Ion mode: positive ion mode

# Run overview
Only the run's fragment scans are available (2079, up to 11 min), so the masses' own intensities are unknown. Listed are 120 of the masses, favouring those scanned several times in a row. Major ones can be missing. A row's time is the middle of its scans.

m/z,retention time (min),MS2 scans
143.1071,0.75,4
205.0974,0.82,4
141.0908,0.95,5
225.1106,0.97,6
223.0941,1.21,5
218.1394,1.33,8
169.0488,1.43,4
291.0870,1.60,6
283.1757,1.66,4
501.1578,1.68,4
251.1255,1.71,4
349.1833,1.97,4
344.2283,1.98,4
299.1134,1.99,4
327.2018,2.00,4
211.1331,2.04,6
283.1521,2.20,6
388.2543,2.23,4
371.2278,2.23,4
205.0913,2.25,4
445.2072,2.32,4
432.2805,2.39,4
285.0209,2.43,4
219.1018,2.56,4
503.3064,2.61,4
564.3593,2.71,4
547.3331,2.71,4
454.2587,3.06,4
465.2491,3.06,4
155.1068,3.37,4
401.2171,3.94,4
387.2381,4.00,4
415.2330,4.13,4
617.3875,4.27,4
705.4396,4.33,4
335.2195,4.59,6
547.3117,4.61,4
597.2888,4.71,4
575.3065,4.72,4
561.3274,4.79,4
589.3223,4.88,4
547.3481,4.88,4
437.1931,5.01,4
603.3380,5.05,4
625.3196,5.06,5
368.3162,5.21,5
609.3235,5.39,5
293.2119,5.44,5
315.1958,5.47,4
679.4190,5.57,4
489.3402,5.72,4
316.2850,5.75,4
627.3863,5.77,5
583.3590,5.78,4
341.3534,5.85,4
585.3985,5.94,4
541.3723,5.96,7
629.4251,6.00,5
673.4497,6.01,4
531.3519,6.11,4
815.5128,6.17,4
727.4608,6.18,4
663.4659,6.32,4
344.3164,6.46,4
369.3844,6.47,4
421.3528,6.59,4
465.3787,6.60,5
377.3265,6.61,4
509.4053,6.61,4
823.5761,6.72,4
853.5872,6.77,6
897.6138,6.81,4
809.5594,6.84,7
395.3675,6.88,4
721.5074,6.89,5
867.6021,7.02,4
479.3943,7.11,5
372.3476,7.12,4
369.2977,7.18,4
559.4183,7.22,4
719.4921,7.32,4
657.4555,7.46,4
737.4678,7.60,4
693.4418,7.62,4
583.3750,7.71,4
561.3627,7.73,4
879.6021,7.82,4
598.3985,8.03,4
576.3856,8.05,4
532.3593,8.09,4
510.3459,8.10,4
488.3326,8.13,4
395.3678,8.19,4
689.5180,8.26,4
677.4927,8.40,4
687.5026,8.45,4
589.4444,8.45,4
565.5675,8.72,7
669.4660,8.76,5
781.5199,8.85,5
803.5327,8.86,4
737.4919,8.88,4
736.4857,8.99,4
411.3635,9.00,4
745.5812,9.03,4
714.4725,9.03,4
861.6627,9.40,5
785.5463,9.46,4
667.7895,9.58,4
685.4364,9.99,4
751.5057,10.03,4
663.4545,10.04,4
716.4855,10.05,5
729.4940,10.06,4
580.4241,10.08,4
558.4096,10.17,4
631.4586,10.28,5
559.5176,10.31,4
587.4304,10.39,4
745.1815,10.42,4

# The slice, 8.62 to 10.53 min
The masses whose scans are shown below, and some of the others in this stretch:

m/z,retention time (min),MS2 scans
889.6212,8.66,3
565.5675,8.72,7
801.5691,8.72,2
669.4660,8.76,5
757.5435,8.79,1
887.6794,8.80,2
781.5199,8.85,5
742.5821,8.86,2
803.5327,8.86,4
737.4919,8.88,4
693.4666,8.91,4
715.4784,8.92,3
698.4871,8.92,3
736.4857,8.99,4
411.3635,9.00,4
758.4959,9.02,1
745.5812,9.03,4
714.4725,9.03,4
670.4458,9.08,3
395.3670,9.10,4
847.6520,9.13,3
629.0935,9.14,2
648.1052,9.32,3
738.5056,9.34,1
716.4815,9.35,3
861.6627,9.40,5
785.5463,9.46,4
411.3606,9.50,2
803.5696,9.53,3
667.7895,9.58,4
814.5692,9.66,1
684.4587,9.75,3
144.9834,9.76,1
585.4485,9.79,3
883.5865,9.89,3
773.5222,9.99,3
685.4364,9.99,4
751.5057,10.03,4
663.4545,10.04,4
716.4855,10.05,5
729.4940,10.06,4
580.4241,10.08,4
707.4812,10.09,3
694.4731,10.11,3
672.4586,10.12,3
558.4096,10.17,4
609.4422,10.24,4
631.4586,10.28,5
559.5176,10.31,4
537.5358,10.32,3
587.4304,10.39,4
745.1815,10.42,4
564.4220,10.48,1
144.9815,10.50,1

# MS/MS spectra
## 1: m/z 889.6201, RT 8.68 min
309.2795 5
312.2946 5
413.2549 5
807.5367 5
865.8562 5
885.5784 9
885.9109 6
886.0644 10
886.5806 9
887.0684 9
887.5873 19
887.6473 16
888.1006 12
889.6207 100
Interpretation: Best ion formula, uncertain: C46H90NaO14+. A better scan would help confirm this.

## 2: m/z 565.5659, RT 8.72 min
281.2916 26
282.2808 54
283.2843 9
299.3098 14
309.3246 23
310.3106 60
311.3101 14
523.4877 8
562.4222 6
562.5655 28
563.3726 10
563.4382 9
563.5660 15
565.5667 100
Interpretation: Best ion formula, uncertain: C36H73N2O2+. A better scan would help confirm this.

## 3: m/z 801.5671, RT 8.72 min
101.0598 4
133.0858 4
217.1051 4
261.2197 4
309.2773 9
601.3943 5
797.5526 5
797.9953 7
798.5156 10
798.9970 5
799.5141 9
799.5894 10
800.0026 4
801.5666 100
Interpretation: Best ion formula, uncertain: C42H82NaO12+. A better scan would help confirm this.

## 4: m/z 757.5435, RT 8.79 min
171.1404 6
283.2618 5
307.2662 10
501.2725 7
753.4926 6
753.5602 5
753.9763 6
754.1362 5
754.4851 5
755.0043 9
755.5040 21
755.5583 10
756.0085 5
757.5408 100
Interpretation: Best ion formula, uncertain: C40H78NaO11+. Another ion of the same compound would help confirm this.

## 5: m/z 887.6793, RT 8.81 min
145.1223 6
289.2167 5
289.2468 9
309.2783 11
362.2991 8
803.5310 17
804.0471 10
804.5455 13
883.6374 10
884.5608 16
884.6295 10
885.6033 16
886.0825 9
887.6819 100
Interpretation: Best ion formula, uncertain: C48H96NaO12+. Another ion of the same compound would help confirm this.

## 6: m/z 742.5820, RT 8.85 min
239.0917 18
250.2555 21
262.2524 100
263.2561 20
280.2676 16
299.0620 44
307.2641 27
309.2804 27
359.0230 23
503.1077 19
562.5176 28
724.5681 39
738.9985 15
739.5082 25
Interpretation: C42H80NO9+; most likely C42H79NO9 as [M+H]+. No structure assigned.

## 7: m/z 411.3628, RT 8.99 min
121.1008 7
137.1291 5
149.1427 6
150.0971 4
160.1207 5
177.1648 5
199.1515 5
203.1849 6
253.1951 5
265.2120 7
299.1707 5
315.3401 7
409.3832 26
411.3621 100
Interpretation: Best ion formula, uncertain: C29H47O+. A better scan would help confirm this.

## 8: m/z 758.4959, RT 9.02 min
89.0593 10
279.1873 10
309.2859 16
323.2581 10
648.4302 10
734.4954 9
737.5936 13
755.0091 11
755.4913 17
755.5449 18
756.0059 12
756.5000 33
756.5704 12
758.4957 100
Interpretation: Best ion formula, uncertain: C40H73NO10P+.

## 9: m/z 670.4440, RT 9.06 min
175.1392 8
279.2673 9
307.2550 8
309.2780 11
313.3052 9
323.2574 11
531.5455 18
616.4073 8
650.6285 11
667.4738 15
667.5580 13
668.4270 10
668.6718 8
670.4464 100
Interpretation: Best ion formula, uncertain: C36H65NO8P+.

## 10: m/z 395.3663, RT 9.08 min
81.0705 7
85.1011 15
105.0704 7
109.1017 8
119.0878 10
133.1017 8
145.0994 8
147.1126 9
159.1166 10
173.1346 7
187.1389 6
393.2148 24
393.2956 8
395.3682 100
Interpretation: Composition C29H47+; not identified further. A better scan would help confirm this.

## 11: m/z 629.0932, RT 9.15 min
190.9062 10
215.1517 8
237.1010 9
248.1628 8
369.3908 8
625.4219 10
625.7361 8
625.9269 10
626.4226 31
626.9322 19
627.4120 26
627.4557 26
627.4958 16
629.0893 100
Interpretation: No confident formula. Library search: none.

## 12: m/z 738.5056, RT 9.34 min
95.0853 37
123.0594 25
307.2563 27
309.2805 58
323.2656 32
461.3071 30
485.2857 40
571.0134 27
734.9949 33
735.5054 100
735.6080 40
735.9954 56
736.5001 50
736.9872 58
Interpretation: Small ions: 95.0853 C7H11+. No confident formula. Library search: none.

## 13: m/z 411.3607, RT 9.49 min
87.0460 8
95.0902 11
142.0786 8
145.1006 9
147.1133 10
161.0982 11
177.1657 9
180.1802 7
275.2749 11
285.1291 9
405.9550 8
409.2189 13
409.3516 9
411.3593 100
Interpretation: Best ion formula, uncertain: C29H47O+. A better scan would help confirm this.

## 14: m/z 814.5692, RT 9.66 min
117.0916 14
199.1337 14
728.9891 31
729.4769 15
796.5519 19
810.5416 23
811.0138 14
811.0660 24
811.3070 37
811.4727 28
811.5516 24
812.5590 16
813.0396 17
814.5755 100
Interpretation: Small ions: 117.0916 C6H13O2+. No confident formula. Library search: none.

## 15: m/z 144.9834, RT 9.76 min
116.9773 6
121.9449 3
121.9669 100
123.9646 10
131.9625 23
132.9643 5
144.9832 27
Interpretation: Likely inorganic or metal-containing ion. Estimated probability 0.80.

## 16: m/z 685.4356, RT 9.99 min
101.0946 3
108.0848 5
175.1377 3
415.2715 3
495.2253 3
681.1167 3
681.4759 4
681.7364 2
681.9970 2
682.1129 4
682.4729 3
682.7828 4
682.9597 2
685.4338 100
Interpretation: Composition C42H63NaO4P+; not identified further. Another ion of the same compound would help confirm this.

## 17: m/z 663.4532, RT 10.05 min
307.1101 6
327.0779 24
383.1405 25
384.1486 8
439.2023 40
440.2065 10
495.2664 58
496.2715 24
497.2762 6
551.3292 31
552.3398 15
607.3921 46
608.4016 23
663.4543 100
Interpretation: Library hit: Tris(2,4-di-tert-butylphenyl)phosphate; C42H63O4P; [M+H]+; CC(C)(C)c1ccc(OP(=O)(Oc2ccc(C(C)(C)C)cc2C(C)(C)C)Oc2ccc(C(C)(C)C)cc2C(C)(C)C)c(C(C)(C)C)c1.
Fragment ions:
- m/z 663.4543 precursor
- m/z 607.3921 C38H56O4P+ (C4H8 lost)
- m/z 551.3292 C34H48O4P+
- m/z 495.2664 C30H40O4P+
- m/z 439.2023 C26H32O4P+
- m/z 384.1486 C22H25O4P+•
- m/z 383.1405 C22H24O4P+
- m/z 327.0779 C18H16O4P+

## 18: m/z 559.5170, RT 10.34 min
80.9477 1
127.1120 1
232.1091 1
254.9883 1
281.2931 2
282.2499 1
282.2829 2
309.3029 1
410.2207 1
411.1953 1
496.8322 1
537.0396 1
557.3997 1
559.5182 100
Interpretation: Best ion formula, uncertain: C34H68N2NaO2+. Another ion of the same compound would help confirm this.

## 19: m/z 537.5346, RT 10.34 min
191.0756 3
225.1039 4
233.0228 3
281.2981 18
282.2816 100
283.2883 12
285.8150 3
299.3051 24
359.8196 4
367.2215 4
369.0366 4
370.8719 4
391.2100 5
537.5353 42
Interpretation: Composition C34H69N2O2+; not identified further. A better scan would help confirm this.

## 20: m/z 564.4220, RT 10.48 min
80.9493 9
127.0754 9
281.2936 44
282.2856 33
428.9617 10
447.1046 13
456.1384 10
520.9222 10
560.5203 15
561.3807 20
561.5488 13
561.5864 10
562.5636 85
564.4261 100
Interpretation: Small ions: 127.0754 C7H11O2+. No confident formula. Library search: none.

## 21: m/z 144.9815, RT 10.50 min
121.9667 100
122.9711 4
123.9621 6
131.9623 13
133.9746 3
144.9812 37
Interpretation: Likely inorganic or metal-containing ion. Estimated probability 0.80.

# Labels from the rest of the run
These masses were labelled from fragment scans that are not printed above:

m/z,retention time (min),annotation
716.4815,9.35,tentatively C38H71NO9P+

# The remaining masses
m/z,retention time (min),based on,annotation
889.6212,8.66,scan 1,tentatively C46H90NaO14+
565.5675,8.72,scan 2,tentatively C36H73N2O2+
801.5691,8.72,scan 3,tentatively C42H82NaO12+
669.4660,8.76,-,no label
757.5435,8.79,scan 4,tentatively C40H78NaO11+
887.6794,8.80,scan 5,tentatively C48H96NaO12+
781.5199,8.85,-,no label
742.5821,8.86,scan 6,probably C42H79NO9 [M+H]+
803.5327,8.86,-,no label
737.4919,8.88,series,"likely an ethoxylated polymer, in a series with steps of C2H4O"
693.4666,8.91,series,"likely an ethoxylated polymer, in a series with steps of C2H4O"
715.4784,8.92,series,"likely an ethoxylated polymer, in a series with steps of C2H4O"
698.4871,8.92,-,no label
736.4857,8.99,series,"likely an ethoxylated polymer, in a series with steps of C2H4O"
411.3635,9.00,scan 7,tentatively C29H47O+
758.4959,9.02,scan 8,"tentatively C40H73NO10P+, in a PEG-type series, so probably a contaminant"
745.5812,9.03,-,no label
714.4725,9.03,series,"likely an ethoxylated polymer, in a series with steps of C2H4O"
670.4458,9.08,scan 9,"tentatively C36H65NO8P+, in a PEG-type series, so probably a contaminant"
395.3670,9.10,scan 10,probably C29H47+
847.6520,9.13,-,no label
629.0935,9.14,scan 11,no label
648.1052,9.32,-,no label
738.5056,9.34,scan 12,no label
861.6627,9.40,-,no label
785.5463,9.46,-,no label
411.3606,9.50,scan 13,tentatively C29H47O+
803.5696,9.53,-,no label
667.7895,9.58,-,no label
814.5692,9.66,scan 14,no label
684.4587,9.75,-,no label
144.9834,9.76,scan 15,probably an inorganic or metal-containing ion
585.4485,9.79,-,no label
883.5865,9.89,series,"likely an ethoxylated polymer, in a series with steps of C2H4O"
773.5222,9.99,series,"likely an ethoxylated polymer, in a series with steps of C2H4O"
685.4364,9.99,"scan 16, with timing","probably [M+Na]+ of the molecule that gives 663.4545 (putatively Tris(2,4-di-tert-butylphenyl)phosphate), usually a lab contaminant"
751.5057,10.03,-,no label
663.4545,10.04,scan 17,"putatively Tris(2,4-di-tert-butylphenyl)phosphate, C42H63O4P [M+H]+, usually a lab contaminant"
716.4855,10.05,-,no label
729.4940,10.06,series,"likely an ethoxylated polymer, in a series with steps of C2H4O"
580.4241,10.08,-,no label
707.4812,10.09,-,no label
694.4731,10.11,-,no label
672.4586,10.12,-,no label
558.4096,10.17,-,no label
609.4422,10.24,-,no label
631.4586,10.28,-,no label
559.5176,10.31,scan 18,tentatively C34H68N2NaO2+
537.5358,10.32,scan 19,probably C34H69N2O2+
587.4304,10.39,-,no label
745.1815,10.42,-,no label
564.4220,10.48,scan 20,no label
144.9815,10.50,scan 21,probably an inorganic or metal-containing ion

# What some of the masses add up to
- At 10.04 min, 2 masses probably come from one molecule, putatively Tris(2,4-di-tert-butylphenyl)phosphate (C42H63O4P), usually a lab contaminant: 663.4545 [M+H]+ and 685.4364 [M+Na]+.